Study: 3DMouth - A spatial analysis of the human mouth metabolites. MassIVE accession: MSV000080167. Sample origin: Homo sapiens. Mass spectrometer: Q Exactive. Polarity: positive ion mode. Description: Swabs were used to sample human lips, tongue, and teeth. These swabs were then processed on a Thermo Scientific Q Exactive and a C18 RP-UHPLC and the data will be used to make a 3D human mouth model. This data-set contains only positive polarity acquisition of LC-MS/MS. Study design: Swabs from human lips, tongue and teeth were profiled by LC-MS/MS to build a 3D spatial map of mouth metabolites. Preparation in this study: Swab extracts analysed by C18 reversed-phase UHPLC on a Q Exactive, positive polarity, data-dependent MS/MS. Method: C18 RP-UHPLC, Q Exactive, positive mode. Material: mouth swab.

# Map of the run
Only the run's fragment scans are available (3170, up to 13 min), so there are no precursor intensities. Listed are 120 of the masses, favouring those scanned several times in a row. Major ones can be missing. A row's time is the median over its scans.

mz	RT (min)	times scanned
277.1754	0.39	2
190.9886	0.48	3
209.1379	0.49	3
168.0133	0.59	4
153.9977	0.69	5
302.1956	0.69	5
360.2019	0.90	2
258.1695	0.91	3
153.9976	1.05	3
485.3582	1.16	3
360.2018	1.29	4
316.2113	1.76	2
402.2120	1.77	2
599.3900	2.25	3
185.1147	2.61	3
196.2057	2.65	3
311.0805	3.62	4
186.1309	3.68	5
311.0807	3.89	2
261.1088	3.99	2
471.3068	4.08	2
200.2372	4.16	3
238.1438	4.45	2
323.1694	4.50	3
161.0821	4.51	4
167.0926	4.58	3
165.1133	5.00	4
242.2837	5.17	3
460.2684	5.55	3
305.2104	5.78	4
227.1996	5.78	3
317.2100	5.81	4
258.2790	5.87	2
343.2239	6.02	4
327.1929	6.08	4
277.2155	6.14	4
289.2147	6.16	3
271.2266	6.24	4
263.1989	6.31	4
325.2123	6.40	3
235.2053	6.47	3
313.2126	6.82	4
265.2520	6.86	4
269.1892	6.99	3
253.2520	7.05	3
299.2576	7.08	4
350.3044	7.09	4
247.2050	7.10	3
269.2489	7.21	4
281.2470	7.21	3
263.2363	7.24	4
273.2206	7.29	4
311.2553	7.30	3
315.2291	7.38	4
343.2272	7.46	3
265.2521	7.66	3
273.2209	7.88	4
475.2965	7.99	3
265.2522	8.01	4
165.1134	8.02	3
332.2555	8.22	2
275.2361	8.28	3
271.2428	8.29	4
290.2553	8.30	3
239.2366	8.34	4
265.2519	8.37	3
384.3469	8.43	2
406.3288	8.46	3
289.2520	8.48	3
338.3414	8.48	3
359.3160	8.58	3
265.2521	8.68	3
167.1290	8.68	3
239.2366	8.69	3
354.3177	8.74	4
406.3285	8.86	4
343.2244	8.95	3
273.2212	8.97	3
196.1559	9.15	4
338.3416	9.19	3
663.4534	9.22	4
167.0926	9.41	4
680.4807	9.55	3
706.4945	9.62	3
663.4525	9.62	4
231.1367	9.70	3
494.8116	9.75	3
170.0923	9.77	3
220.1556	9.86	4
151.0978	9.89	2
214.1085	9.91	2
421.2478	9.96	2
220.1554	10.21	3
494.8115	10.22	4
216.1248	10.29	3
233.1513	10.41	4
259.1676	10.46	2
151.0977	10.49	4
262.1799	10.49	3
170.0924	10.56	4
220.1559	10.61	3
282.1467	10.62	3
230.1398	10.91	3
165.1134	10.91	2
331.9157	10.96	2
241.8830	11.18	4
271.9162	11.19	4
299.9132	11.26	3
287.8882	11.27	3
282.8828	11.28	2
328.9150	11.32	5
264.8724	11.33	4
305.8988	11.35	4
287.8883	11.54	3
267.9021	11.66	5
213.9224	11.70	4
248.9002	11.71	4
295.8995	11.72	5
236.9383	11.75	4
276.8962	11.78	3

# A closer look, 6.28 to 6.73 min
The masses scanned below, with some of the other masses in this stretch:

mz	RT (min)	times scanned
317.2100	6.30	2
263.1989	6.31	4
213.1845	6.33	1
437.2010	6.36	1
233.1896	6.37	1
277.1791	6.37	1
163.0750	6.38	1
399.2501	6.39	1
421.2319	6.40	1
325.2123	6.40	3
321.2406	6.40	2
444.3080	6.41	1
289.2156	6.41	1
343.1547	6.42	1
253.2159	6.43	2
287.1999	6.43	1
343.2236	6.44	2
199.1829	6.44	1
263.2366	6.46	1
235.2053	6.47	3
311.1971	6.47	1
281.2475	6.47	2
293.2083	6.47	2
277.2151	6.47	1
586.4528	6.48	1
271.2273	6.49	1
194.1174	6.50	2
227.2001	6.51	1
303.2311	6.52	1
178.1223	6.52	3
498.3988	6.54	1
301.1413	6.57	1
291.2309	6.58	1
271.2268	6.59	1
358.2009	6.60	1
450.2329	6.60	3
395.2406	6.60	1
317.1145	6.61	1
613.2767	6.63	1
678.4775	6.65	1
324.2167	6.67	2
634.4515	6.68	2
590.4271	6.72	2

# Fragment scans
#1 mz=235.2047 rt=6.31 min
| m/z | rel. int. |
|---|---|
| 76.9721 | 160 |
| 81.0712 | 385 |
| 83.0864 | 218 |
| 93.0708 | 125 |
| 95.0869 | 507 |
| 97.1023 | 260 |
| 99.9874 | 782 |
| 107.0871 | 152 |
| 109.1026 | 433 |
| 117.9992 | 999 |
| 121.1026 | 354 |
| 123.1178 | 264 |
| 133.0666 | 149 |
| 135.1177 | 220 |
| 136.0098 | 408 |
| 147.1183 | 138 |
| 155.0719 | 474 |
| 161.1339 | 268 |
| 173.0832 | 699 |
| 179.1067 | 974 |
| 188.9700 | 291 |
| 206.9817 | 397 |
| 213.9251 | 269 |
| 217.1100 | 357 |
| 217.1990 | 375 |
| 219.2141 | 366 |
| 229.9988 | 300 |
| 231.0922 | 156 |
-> Ion formula probably C16H27O+. A better scan would help confirm this.

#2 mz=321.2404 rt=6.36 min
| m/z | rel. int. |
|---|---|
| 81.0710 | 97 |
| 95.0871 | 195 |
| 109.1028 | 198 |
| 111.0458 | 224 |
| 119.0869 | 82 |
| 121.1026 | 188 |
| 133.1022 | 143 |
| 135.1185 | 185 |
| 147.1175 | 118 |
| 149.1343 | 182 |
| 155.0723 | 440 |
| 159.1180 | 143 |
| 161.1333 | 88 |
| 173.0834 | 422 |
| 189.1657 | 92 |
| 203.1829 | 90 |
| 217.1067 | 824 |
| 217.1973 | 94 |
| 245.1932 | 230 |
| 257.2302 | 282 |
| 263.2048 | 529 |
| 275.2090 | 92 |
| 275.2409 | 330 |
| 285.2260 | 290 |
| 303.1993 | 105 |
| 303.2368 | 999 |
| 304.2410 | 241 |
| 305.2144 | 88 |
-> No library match. No confident formula.

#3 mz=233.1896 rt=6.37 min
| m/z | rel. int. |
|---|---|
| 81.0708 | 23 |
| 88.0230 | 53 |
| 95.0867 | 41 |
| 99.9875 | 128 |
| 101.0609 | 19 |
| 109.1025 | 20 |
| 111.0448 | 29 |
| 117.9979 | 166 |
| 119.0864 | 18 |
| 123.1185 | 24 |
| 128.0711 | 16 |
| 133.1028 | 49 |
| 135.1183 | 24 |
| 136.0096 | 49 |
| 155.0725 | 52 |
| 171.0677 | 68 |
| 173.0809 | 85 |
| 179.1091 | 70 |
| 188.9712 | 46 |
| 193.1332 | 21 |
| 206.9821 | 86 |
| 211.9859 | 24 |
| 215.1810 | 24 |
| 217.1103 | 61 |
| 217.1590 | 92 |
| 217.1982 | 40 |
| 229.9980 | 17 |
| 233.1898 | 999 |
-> Ion formula probably C16H25O+.

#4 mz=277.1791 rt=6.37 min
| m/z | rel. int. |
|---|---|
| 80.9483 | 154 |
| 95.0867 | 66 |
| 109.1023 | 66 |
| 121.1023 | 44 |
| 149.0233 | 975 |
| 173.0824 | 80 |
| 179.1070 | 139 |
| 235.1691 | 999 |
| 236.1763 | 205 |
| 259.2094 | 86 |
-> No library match. Ranked ion formulas (unconfirmed): C17H25O3+ 0.74. Under C17H25O3+: fragment formulas: 235.1691 C15H23O2+, 179.1070 C11H15O2+, 149.0233 C8H5O3+, 121.1023 C9H13+, 109.1023 C8H13+, 95.0867 C7H11+. Precursor loses C2H2O to 235.1691.

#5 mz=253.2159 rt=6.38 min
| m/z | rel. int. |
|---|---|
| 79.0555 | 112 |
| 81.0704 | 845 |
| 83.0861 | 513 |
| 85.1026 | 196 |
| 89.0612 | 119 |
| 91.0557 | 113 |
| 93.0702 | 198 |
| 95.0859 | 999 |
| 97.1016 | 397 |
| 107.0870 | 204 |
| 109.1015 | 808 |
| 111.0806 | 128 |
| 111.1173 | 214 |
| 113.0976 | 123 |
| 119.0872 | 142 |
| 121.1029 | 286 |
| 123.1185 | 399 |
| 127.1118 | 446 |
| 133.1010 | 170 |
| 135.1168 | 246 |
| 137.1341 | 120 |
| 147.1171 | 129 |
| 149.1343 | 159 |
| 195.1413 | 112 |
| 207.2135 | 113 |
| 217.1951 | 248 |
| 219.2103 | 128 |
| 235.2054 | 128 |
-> Composition C16H29O2+; not identified further.
Peak assignments: m/z 79.0555 C6H7+ | m/z 81.0704 C6H9+ | m/z 83.0861 C6H11+ | m/z 93.0702 C7H9+ | m/z 95.0859 C7H11+ | m/z 97.1016 C7H13+ | m/z 109.1015 C8H13+ | m/z 111.0806 C7H11O+ | m/z 111.1173 C8H15+ | m/z 127.1118 C8H15O+ | m/z 133.1010 C10H13+ | m/z 135.1168 C10H15+ | m/z 217.1951 C16H25+ | m/z 235.2054 C16H27O+

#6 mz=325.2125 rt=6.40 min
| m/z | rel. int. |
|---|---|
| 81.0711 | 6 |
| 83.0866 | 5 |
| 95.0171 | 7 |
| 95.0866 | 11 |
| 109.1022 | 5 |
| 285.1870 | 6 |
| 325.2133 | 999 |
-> Composition C20H30NaO2+; not identified further. This ion alone may not settle the call.
Peak assignments: m/z 81.0711 C6H9+ | m/z 83.0866 C6H11+ | m/z 95.0866 C7H11+ | m/z 109.1022 C8H13+ | m/z 325.2133 C20H30NaO2+ (precursor)

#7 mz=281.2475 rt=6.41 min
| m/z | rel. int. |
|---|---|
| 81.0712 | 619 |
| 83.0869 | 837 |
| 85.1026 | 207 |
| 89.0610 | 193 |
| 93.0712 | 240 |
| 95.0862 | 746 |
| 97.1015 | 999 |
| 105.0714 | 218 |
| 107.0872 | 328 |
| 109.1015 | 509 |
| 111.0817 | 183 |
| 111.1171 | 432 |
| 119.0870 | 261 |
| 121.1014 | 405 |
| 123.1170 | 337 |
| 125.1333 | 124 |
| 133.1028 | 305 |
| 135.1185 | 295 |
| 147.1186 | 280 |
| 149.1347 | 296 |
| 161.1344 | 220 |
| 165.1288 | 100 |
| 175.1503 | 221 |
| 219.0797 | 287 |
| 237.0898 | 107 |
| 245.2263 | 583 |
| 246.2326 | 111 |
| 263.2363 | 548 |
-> Composition C18H33O2+; not identified further. A better scan would help confirm this.

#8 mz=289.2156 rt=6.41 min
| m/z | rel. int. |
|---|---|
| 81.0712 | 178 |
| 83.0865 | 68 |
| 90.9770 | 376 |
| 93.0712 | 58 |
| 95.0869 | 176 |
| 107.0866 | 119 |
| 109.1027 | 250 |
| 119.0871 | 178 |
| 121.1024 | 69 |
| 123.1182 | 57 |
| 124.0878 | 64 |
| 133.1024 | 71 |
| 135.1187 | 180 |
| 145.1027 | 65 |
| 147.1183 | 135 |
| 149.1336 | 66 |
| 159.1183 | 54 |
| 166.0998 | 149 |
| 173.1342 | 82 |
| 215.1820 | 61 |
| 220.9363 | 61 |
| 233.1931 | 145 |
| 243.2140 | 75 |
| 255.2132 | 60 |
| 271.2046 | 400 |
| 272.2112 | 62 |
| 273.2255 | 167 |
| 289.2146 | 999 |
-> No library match. No confident formula. Fragments with one fitting formula: 149.1336 C11H17+, 107.0866 C8H11+, 83.0865 C6H11+.

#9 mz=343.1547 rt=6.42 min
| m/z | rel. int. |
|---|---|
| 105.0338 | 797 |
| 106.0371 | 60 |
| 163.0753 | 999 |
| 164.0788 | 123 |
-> Tentatively Di(propylene glycol) dibenzoate, CC(COCC(C)OC(=O)c1ccccc1)OC(=O)c1ccccc1 (C20H22O5, [M+H]+).
Chance of each structure for C20H22O5 [M+H]+: Di(propylene glycol) dibenzoate, CC(COCC(C)OC(=O)c1ccccc1)OC(=O)c1ccccc1 (0.61) | 2-(2-benzoyloxypropoxy)propyl benzoate, CC(COC(=O)c1ccccc1)OCC(C)OC(=O)c1ccccc1 (0.11) | 3-(3-benzoyloxypropoxy)propyl benzoate, O=C(OCCCOCCCOC(=O)c1ccccc1)c1ccccc1 (0.10) | 2-(1-benzoyloxypropan-2-yloxy)propyl benzoate, CC(COC(=O)c1ccccc1)OC(C)COC(=O)c1ccccc1 (0.09) | not listed (0.09)
Peak assignments: m/z 105.0338 C7H5O+ | m/z 163.0753 C10H11O2+

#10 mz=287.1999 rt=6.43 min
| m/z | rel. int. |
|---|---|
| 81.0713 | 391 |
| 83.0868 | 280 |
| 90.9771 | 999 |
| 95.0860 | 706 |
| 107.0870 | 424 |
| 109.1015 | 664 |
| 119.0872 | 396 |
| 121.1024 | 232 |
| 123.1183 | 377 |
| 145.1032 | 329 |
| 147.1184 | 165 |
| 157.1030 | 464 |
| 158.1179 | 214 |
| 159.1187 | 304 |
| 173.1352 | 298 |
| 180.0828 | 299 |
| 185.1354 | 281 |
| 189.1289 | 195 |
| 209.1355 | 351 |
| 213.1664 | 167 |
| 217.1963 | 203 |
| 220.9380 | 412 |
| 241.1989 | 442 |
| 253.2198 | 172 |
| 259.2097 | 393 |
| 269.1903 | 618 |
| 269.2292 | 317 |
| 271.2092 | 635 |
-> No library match. No confident formula. Precursor loses H2O to 269.1903. Fragments with one fitting formula: 121.1024 C9H13+, 109.1015 C8H13+, 95.0860 C7H11+.

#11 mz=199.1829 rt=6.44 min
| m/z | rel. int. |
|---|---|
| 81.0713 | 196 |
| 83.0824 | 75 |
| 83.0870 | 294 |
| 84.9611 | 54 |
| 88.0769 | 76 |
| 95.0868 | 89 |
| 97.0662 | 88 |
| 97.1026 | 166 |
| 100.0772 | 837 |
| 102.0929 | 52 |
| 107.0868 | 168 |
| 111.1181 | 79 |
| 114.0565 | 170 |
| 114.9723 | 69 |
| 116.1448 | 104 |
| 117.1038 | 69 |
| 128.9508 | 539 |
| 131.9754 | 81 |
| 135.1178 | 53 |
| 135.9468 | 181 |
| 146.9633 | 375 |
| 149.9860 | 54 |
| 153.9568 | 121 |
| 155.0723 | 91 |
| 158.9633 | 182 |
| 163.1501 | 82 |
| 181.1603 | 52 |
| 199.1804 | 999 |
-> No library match. No confident formula.

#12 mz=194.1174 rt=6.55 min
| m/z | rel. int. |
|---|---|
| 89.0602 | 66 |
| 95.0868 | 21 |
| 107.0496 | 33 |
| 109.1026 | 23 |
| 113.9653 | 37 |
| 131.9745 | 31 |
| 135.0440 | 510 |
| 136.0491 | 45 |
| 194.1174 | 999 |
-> Composition C11H16NO2+; not identified further.
Peak assignments: m/z 95.0868 C7H11+ | m/z 107.0496 C7H7O+ | m/z 135.0440 C8H7O2+ | m/z 194.1174 C11H16NO2+ (precursor)

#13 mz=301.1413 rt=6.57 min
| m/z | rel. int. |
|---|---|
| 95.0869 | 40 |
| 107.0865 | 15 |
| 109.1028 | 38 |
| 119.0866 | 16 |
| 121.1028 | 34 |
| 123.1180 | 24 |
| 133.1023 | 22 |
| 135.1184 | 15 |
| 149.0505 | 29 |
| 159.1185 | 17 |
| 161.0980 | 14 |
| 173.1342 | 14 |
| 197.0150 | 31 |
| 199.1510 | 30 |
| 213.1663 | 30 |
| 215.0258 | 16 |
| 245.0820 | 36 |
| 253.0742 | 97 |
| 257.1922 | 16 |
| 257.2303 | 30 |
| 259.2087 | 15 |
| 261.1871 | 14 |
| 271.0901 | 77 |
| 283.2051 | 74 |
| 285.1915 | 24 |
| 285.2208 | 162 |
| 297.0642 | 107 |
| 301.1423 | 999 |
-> Ion formula probably C16H22NaO4+. A better scan would help confirm this.

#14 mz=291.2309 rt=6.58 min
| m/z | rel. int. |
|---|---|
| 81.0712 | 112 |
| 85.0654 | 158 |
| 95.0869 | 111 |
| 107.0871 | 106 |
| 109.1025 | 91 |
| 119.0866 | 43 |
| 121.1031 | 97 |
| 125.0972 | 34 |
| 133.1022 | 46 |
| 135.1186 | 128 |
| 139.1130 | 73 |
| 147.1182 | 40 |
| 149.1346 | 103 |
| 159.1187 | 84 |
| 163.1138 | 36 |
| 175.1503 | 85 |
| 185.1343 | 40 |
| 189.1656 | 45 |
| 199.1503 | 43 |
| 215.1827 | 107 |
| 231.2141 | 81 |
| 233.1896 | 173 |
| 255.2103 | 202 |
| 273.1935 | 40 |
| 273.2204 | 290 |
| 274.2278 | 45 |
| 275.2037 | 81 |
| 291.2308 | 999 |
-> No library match. No confident formula. Precursor loses 2 H2O to 255.2103. Fragments with one fitting formula: 139.1130 C9H15O+, 125.0972 C8H13O+, 85.0654 C5H9O+.

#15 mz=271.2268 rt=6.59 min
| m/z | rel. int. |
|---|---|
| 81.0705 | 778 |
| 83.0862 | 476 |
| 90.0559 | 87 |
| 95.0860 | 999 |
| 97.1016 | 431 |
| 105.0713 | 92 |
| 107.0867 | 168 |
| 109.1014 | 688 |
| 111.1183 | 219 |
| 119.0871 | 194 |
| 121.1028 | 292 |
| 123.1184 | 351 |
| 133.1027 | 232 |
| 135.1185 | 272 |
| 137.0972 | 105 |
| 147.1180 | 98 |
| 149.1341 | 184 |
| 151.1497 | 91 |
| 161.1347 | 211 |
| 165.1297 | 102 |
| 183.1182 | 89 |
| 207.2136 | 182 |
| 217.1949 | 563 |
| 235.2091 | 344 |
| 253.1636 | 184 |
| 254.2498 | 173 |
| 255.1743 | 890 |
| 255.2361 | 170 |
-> C16H31O3+; most likely C16H30O3 as [M+H]+. No structure assigned. A better scan would help confirm this.
Peak assignments: m/z 81.0705 C6H9+ | m/z 83.0862 C6H11+ | m/z 95.0860 C7H11+ | m/z 97.1016 C7H13+ | m/z 107.0867 C8H11+ | m/z 109.1014 C8H13+ | m/z 137.0972 C9H13O+ | m/z 147.1180 C11H15+ | m/z 217.1949 C16H25+

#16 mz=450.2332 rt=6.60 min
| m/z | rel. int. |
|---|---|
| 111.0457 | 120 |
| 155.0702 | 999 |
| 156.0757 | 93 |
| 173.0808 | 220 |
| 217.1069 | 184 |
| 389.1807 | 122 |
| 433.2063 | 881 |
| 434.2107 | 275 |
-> Likely 1,4,7,14,17,20-hexaoxacyclohexacosane-8,13,21,26-tetrone, O=C1CCCCC(=O)OCCOCCOC(=O)CCCCC(=O)OCCOCCO1 (C20H32O10, [M+NH4]+).
Chance of each structure for C20H32O10 [M+NH4]+: 1,4,7,14,17,20-hexaoxacyclohexacosane-8,13,21,26-tetrone, O=C1CCCCC(=O)OCCOCCOC(=O)CCCCC(=O)OCCOCCO1 (0.74) | not listed (0.26)
Peak assignments: m/z 155.0702 C8H11O3+ | m/z 173.0808 C8H13O4+ | m/z 217.1069 C10H17O5+ | m/z 389.1807 C18H29O9+ | m/z 433.2063 C20H33O10+

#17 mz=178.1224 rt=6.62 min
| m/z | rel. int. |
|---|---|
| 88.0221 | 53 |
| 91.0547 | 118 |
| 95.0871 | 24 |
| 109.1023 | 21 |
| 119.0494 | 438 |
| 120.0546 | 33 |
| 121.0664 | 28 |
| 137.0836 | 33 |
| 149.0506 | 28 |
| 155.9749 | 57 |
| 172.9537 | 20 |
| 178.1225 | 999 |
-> Composition C11H16NO+; not identified further. A better scan would help confirm this.
Peak assignments: m/z 91.0547 C7H7+ | m/z 109.1023 C8H13+ | m/z 119.0494 C8H7O+ | m/z 178.1225 C11H16NO+ (precursor)

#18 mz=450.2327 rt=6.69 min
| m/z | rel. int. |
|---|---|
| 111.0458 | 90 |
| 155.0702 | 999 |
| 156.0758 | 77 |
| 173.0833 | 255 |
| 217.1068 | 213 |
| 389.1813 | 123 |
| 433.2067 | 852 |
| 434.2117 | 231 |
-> Composition C20H36NO10+; not identified further.
Peak assignments: m/z 155.0702 C8H11O3+ | m/z 173.0833 C11H11NO+• | m/z 217.1068 C10H17O5+ | m/z 389.1813 C18H29O9+ | m/z 433.2067 C20H33O10+

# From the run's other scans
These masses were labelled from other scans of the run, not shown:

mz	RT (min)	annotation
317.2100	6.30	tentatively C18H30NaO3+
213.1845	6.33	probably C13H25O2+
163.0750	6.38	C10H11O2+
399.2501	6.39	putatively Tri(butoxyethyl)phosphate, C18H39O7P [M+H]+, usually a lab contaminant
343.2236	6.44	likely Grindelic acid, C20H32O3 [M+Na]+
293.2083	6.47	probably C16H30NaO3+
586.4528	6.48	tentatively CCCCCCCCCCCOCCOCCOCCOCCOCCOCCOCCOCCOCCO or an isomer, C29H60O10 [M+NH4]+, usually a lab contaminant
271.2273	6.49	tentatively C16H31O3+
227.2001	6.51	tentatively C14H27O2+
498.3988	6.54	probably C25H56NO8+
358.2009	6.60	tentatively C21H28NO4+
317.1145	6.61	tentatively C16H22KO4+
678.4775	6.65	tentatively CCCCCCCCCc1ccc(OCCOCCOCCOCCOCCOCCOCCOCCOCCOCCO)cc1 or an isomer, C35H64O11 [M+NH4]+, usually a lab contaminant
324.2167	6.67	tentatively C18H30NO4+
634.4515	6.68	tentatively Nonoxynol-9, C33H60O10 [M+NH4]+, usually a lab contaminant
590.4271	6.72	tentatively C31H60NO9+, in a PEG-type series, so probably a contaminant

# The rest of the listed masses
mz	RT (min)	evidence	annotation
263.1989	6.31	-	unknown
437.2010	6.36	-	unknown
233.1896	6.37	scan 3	tentatively C16H25O+
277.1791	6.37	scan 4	unknown
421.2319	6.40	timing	probably [M+Na]+ of the molecule that gives 399.2501 (putatively Tri(butoxyethyl)phosphate), usually a lab contaminant
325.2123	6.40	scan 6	probably C20H30NaO2+
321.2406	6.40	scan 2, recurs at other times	unknown (perhaps background, or a peak's tail)
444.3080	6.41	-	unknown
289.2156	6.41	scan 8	unknown
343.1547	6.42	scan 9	tentatively Di(propylene glycol) dibenzoate, C20H22O5 [M+H]+, usually a lab contaminant
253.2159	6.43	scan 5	C16H29O2+
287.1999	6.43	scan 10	unknown
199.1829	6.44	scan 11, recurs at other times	unknown (perhaps background, or a peak's tail)
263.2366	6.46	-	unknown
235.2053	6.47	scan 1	tentatively C16H27O+
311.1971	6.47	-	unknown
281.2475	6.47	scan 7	probably C18H33O2+
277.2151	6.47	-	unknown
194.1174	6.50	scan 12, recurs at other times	C11H16NO2+ (perhaps background, or a peak's tail)
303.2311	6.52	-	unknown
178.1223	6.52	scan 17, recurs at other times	probably C11H16NO+ (perhaps background, or a peak's tail)
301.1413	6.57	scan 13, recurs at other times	tentatively C16H22NaO4+ (perhaps background, or a peak's tail)
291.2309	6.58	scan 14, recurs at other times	unknown (perhaps background, or a peak's tail)
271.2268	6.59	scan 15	probably C16H30O3 [M+H]+
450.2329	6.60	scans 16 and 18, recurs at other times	likely 1,4,7,14,17,20-hexaoxacyclohexacosane-8,13,21,26-tetrone, C20H32O10 [M+NH4]+, usually a lab contaminant (perhaps background, or a peak's tail)
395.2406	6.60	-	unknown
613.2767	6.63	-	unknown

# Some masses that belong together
- At 6.39 min, 2 masses probably come from one molecule, putatively Tri(butoxyethyl)phosphate (C18H39O7P), usually a lab contaminant: 399.2501 [M+H]+ and 421.2319 [M+Na]+.